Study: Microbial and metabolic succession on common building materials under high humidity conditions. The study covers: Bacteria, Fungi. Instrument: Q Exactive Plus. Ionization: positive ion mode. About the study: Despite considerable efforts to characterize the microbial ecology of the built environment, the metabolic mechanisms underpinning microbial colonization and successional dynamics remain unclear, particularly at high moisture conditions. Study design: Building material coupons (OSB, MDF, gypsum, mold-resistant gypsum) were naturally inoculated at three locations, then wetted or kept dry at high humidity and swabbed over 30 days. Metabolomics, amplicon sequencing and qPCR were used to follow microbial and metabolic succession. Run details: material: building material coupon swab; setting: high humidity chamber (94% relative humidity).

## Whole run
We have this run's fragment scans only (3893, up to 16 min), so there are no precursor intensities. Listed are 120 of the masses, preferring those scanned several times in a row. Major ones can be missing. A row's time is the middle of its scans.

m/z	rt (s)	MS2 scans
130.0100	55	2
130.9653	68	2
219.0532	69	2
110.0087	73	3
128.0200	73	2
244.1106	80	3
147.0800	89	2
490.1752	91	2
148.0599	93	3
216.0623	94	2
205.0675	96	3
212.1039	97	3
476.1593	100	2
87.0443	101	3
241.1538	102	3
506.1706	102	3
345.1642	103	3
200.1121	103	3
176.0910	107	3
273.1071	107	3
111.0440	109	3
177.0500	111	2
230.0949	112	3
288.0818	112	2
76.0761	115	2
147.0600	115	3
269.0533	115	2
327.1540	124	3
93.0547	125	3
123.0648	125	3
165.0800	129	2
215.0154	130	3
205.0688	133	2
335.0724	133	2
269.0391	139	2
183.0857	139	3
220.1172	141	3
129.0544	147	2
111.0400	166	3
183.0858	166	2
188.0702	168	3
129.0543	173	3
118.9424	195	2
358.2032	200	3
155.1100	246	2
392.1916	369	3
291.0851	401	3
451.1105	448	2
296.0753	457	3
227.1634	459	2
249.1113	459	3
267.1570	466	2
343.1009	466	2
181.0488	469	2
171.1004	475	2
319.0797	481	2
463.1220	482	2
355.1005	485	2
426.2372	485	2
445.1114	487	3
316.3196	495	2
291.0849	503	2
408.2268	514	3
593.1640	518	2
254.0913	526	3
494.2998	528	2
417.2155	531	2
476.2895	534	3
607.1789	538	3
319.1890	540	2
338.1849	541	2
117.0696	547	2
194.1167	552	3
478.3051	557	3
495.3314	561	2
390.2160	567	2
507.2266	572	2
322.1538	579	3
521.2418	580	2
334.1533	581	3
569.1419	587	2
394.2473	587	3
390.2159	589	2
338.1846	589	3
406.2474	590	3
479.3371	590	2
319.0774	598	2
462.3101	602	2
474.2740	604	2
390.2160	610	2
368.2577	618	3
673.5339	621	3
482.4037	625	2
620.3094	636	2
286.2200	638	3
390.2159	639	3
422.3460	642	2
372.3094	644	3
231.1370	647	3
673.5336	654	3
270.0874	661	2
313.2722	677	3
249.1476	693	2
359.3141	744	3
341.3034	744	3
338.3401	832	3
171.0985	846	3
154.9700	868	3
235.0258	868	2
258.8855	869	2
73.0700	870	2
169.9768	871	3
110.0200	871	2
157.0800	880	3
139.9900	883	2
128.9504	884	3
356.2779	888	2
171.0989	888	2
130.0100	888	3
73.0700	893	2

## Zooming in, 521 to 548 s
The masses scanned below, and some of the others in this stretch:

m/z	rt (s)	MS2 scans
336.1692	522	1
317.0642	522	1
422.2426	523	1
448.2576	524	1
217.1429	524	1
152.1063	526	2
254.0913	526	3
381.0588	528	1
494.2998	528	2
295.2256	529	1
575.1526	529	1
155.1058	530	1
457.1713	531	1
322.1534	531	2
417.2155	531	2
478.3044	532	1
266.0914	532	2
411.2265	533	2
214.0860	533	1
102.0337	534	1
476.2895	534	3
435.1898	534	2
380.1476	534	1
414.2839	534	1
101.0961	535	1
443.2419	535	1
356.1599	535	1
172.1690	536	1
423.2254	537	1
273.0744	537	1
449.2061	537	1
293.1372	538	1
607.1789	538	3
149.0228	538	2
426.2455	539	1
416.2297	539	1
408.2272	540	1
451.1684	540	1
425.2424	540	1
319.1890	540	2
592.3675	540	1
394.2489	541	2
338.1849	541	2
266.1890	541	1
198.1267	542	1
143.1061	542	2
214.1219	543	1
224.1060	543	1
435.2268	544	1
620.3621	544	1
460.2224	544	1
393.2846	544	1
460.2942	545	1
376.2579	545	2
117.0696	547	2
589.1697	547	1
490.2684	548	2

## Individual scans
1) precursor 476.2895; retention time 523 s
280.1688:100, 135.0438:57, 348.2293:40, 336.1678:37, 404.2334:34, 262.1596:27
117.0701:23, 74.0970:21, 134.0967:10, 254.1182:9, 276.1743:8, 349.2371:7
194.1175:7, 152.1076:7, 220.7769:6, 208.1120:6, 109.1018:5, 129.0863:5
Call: Best ion formula, uncertain: C29H38N3O3+.
Assigned peaks: 404.2334: C25H30N3O2+ (loss of C4H8O); 348.2293: C19H30N3O3+ (loss of C10H8); 280.1688: C19H22NO+ (loss of C10H16N2O2); 276.1743: C20H22N+; 262.1596: C19H20N+; 254.1182: C16H16NO2+; 208.1120: C15H14N+; 194.1175: C11H16NO2+; 152.1076: C9H14NO+; 135.0438: C8H7O2+; 134.0967: C9H12N+; 117.0701: C9H9+; 109.1018: C8H13+; 74.0970: C4H12N+

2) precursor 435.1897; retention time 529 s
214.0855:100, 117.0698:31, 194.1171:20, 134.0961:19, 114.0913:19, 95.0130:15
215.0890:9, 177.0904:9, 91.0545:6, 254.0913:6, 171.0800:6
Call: Ion formula C25H27N2O5+; adduct and structure open.
Assigned peaks: 214.0855: C13H12NO2+; 194.1171: C11H16NO2+; 177.0904: C11H13O2+; 171.0800: C12H11O+; 134.0961: C9H12N+; 117.0698: C9H9+; 114.0913: C6H12NO+; 95.0130: C5H3O2+; 91.0545: C7H7+

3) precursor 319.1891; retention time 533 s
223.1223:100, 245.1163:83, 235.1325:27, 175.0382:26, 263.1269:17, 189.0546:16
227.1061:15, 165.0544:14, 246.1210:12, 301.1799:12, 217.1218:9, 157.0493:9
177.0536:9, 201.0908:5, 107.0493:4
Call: Likely formula C19H26O4 ([M+H]+, ion C19H27O4+).
Assigned peaks: 301.1799: C19H25O3+ (loss of H2O); 263.1269: C15H19O4+ (loss of C4H8); 245.1163: C15H17O3+ (loss of C4H10O); 235.1325: C14H19O3+ (loss of C5H8O); 217.1218: C14H17O2+ (loss of C5H10O2); 201.0908: C13H13O2+ (loss of C6H14O2); 189.0546: C11H9O3+ (loss of C8H18O); 177.0536: C10H9O3+ (loss of C9H18O); 175.0382: C10H7O3+ (loss of C9H20O); 165.0544: C9H9O3+ (loss of C10H18O); 157.0493: C7H9O4+ (loss of C12H18); 107.0493: C7H7O+

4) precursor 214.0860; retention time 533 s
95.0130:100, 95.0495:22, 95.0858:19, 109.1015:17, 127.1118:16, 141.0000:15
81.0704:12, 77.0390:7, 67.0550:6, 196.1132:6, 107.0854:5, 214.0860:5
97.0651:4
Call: Best ion formula, uncertain: C13H12NO2+.
Assigned peaks: 214.0860: C13H12NO2+ precursor; 95.0495: C6H7O+ (loss of C7H5NO); 95.0130: C5H3O2+ (loss of C8H9N); 77.0390: C6H5+ (loss of C7H7NO2); 67.0550: C5H7+ (loss of C8H5NO2)

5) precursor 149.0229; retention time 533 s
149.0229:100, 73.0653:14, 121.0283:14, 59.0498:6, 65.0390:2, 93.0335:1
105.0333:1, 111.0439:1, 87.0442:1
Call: Ion formula C8H5O3+; adduct and structure open.

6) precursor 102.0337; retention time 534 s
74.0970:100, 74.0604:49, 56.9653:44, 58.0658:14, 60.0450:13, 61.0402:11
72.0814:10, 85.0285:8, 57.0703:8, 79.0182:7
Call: No annotation.

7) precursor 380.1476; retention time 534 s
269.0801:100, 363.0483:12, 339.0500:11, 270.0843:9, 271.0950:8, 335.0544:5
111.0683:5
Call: Best ion formula, uncertain: C22H22NO5+.
Assigned peaks: 271.0950: C16H15O4+ (loss of C6H7NO); 269.0801: C16H13O4+ (loss of C6H9NO)

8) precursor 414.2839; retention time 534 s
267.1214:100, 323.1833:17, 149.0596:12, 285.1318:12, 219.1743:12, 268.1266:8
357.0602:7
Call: Ion formula C22H40NO6+; adduct and structure open. Some main peaks are unassigned, so the spectrum may be mixed.

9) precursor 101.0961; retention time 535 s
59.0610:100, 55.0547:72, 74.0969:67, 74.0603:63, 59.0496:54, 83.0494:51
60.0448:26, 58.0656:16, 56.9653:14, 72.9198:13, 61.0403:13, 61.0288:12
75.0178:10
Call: Likely formula C6H12O ([M+H]+, ion C6H13O+). Some main peaks are unassigned, so the spectrum may be mixed.

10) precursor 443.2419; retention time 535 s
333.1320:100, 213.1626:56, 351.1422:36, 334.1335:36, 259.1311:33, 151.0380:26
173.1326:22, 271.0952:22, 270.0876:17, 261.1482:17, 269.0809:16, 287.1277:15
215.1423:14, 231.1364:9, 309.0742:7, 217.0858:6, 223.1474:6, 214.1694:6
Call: Best ion formula, uncertain: C26H35O6+.
Chance of each structure for C26H34O6 [M+H]+: Cinobufagin, CC(=O)OC1C(c2ccc(=O)oc2)C2(C)CCC3C(CCC4CC(O)CCC43C)C23OC13: 0.26; CC(=O)OC1CCC2(C)C(CCC3C2CCC2(C)C(c4ccc(=O)oc4)C(O)C4OC342)C1: 0.12; CC(=O)OC1C(c2ccoc(=O)c2)C2(C)CCC3C(CCC4CC(O)CCC43C)C23OC13: 0.06; something else: 0.56
Assigned peaks: 333.1320: C18H21O6+ (loss of C8H14); 287.1277: C17H19O4+ (loss of C9H16O2); 271.0952: C16H15O4+ (loss of C10H20O2); 270.0876: C16H14O4+•; 269.0809: C16H13O4+ (loss of C10H22O2); 261.1482: C16H21O3+ (loss of C10H14O3); 259.1311: C16H19O3+ (loss of C10H16O3); 231.1364: C15H19O2+; 223.1474: C17H19+; 217.0858: C13H13O3+; 215.1423: C15H19O+; 213.1626: C16H21+; 173.1326: C13H17+; 151.0380: C8H7O3+

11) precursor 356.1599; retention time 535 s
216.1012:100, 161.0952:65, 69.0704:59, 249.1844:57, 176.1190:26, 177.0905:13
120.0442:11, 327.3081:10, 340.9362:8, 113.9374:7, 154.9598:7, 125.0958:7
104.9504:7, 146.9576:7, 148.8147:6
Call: Tentatively Golmaenone, C=CC(C)(C)C(=O)Nc1ccccc1C(=O)C=C1NC(=O)C(C)NC1=O (C19H21N3O4, [M+H]+). Likely class: Carboxylic acids and derivatives.
Chance of each structure for C19H21N3O4 [M+H]+: Golmaenone, C=CC(C)(C)C(=O)Nc1ccccc1C(=O)C=C1NC(=O)C(C)NC1=O: 0.63; something else: 0.37
Assigned peaks: 216.1012: C13H14NO2+ (loss of C6H8N2O2); 177.0905: C11H13O2+ (loss of C8H9N3O2); 176.1190: C12H16O+•; 161.0952: C11H13O+ (loss of C8H9N3O3); 125.0958: C8H13O+; 120.0442: C7H6NO+; 69.0704: C5H9+

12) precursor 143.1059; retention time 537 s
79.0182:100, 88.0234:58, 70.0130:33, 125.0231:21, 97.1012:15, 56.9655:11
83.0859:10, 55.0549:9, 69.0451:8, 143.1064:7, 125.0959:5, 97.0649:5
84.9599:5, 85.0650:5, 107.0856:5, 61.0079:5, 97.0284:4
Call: Likely formula C8H14O2 ([M+H]+, ion C8H15O2+). Some main peaks are unassigned, so the spectrum may be mixed.

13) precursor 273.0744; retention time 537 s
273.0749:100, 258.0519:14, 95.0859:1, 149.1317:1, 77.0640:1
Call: Likely formula C15H12O5 ([M+H]+, ion C15H13O5+).
Chance of each structure for C15H12O5 [M+H]+: Rubrofusarin, COc1cc(O)c2c(O)c3c(=O)cc(C)oc3cc2c1: 0.11; COc1cc(=O)cc2cc3oc(C)cc(O)c3c(O)c12: 0.04; something else: 0.85
Assigned peaks: 273.0749: C15H13O5+ precursor; 258.0519: C14H10O5+•

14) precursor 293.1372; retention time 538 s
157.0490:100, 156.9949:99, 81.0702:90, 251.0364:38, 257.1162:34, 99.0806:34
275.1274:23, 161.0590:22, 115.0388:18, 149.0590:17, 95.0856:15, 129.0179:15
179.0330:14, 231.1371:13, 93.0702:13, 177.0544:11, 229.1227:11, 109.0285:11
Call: Tentatively Cladosporin, CC1CCCC(CC2Cc3cc(O)cc(O)c3C(=O)O2)O1 or a related isomer (C16H20O5, [M+H]+).
Chance of each structure for C16H20O5 [M+H]+: Cladosporin, CC1CCCC(CC2Cc3cc(O)cc(O)c3C(=O)O2)O1: 0.25; something else: 0.75
Assigned peaks: 275.1274: C16H19O4+ (loss of H2O); 257.1162: C16H17O3+ (loss of 2 H2O); 231.1371: C15H19O2+ (loss of CH2O3); 229.1227: C15H17O2+ (loss of CH2O2 + H2O); 179.0330: C9H7O4+ (loss of C7H14O); 177.0544: C10H9O3+ (loss of C6H12O2); 161.0590: C10H9O2+ (loss of C6H12O3); 157.0490: C7H9O4+ (loss of C9H12O); 149.0590: C9H9O2+ (loss of C7H12O3); 129.0179: C5H5O4+ (loss of C11H16O); 115.0388: C5H7O3+ (loss of C11H14O2); 109.0285: C6H5O2+ (loss of C10H16O3); 99.0806: C6H11O+ (loss of C10H10O4); 95.0856: C7H11+ (loss of C9H10O5); 93.0702: C7H9+; 81.0702: C6H9+

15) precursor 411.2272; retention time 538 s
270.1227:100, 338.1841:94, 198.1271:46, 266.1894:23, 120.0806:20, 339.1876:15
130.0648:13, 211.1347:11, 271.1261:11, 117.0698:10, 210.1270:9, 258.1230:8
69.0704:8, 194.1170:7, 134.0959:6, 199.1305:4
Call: By mass alone: 134.0959 C9H12N+, 130.0648 C9H8N+, 120.0806 C8H10N+, 117.0698 C9H9+, 69.0704 C5H9+.

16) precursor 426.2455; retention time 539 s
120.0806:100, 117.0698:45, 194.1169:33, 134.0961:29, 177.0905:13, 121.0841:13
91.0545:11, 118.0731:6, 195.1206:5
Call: Best ion formula, uncertain: C25H33N2O4+. The selected precursor is its M+1 isotope peak.

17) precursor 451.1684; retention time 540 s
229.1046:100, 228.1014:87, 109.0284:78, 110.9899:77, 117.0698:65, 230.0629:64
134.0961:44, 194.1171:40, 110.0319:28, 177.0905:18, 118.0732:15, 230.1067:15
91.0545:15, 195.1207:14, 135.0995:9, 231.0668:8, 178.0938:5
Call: By mass alone: 134.0961 C9H12N+, 117.0698 C9H9+, 109.0284 C6H5O2+, 91.0545 C7H7+. Ranked ion formulas (unconfirmed): C25H27N2O4S+, score 0.10.

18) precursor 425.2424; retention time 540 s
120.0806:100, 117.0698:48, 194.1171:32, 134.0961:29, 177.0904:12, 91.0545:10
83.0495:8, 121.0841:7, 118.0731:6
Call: Best ion formula, uncertain: C25H33N2O4+.
Assigned peaks: 194.1171: C11H16NO2+; 177.0904: C11H13O2+; 134.0961: C9H12N+; 120.0806: C8H10N+; 117.0698: C9H9+; 91.0545: C7H7+; 83.0495: C5H7O+

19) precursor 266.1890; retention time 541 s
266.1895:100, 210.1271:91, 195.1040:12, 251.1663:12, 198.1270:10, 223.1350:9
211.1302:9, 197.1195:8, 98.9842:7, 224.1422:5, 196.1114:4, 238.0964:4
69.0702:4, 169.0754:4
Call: Ion formula C19H24N+; adduct and structure open.
Assigned peaks: 266.1895: C19H24N+ precursor; 251.1663: C18H21N+•; 224.1422: C16H18N+ (loss of C3H6); 223.1350: C16H17N+•; 210.1271: C15H16N+ (loss of C4H8); 198.1270: C14H16N+ (loss of C5H8); 196.1114: C14H14N+ (loss of C5H10); 195.1040: C14H13N+•; 69.0702: C5H9+ (loss of C14H15N)

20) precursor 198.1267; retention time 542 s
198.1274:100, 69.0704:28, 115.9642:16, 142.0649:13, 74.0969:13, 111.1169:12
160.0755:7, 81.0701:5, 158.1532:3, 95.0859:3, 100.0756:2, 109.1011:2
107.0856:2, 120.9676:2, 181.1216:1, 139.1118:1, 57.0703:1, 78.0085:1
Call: Best ion formula, uncertain: C14H16N+. This scan alone may not settle the call.

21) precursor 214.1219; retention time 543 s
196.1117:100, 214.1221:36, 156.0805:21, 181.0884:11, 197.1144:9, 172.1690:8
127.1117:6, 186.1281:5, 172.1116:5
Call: Ion formula C14H16NO+; adduct and structure open.
Assigned peaks: 214.1221: C14H16NO+ precursor; 196.1117: C14H14N+ (loss of H2O); 186.1281: C13H16N+ (loss of CO); 181.0884: C13H11N+•; 172.1116: C12H14N+ (loss of C2H2O); 156.0805: C11H10N+ (loss of C3H6O)

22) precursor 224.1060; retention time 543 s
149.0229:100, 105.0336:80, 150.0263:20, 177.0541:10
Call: Best ion formula, uncertain: C15H14NO+. This spectrum alone may not be enough to confirm it. Some main peaks are unassigned, so the spectrum may be mixed.

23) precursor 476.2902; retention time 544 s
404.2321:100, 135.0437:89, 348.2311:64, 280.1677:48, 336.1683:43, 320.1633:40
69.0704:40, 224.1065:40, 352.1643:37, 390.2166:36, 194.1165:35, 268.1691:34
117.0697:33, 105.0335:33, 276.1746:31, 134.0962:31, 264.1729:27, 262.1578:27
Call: Likely formula C29H37N3O3 ([M+H]+, ion C29H38N3O3+). This scan alone may not settle the call.
Assigned peaks: 404.2321: C25H30N3O2+ (loss of C4H8O); 390.2166: C24H28N3O2+ (loss of C5H10O); 352.1643: C20H22N3O3+ (loss of C9H16); 348.2311: C24H30NO+ (loss of C5H8N2O2); 336.1683: C20H22N3O2+ (loss of C9H16O); 320.1633: C21H22NO2+ (loss of C8H16N2O); 280.1677: C19H22NO+ (loss of C10H16N2O2); 276.1746: C20H22N+; 268.1691: C18H22NO+; 264.1729: C19H22N+; 262.1578: C19H20N+; 224.1065: C15H14NO+; 194.1165: C11H16NO2+; 135.0437: C8H7O2+; 134.0962: C9H12N+; 117.0697: C9H9+; 105.0335: C7H5O+; 69.0704: C5H9+

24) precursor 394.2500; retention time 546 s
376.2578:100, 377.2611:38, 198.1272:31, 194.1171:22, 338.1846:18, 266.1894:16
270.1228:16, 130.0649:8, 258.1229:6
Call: Likely formula C24H31N3O2 ([M+H]+, ion C24H32N3O2+). Some main peaks are unassigned, so the spectrum may be mixed.

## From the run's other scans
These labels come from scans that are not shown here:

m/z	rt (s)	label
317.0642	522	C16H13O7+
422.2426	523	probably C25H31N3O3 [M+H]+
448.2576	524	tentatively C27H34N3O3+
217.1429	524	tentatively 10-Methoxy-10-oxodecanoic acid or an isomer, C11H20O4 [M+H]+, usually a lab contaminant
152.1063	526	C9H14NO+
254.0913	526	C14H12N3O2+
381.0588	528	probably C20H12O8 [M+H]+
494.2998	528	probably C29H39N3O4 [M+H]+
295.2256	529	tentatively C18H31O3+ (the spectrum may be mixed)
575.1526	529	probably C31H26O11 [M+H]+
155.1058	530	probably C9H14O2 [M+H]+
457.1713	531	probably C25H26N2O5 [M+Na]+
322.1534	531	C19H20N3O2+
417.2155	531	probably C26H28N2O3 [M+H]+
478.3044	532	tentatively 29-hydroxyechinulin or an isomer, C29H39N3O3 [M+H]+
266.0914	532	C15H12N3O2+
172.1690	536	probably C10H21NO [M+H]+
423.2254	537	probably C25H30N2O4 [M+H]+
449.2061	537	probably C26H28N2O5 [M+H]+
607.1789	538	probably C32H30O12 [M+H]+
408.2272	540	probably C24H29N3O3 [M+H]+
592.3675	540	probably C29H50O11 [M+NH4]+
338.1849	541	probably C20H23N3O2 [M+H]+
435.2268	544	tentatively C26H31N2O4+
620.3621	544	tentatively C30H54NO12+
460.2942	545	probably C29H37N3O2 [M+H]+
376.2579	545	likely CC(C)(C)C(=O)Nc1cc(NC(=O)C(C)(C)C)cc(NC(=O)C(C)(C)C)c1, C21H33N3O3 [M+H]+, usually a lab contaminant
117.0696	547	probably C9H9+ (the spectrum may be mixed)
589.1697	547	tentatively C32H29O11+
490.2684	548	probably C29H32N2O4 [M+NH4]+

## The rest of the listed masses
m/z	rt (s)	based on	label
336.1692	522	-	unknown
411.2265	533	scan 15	unknown
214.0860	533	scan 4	tentatively C13H12NO2+
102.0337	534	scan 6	unknown
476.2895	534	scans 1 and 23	probably C29H37N3O3 [M+H]+
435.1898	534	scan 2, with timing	probably [M+H]+ of the molecule that gives 457.1713 (C25H26N2O5)
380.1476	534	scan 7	tentatively C22H22NO5+
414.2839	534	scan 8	probably C22H40NO6+ (the spectrum may be mixed)
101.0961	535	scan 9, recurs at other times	probably C6H12O [M+H]+ (the spectrum may be mixed) (perhaps background, or a peak's tail)
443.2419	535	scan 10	tentatively C26H35O6+
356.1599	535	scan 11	tentatively Golmaenone, C19H21N3O4 [M+H]+
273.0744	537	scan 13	probably C15H12O5 [M+H]+
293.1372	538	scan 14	tentatively Cladosporin or an isomer, C16H20O5 [M+H]+
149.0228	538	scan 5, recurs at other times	probably C8H5O3+ (perhaps background, or a peak's tail)
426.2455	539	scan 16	perhaps an isotope peak of C25H33N2O4+
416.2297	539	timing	probably [M+Na]+ of the molecule that gives 394.2489 (C24H31N3O2)
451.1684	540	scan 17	unknown
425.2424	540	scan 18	tentatively C25H33N2O4+
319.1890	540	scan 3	probably C19H26O4 [M+H]+
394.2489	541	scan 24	probably C24H31N3O2 [M+H]+ (the spectrum may be mixed)
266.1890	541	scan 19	C19H24N+
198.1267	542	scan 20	tentatively C14H16N+
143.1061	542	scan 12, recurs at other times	probably C8H14O2 [M+H]+ (the spectrum may be mixed) (perhaps background, or a peak's tail)
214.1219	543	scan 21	C14H16NO+
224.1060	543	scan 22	tentatively C15H14NO+ (the spectrum may be mixed)
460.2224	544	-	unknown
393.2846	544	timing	probably [M+NH4]+ of the molecule that gives 376.2579 (C21H33N3O3), usually a lab contaminant

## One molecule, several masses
- At 531 s, 2 masses probably come from one molecule, C25H26N2O5: 457.1713 [M+Na]+ and 435.1898 [M+H]+.
- At 541 s, 2 masses probably come from one molecule, C24H31N3O2: 394.2489 [M+H]+ and 416.2297 [M+Na]+.
- At 545 s, 2 masses probably come from one molecule, likely CC(C)(C)C(=O)Nc1cc(NC(=O)C(C)(C)C)cc(NC(=O)C(C)(C)C)c1 (C21H33N3O3), usually a lab contaminant: 376.2579 [M+H]+ and 393.2846 [M+NH4]+.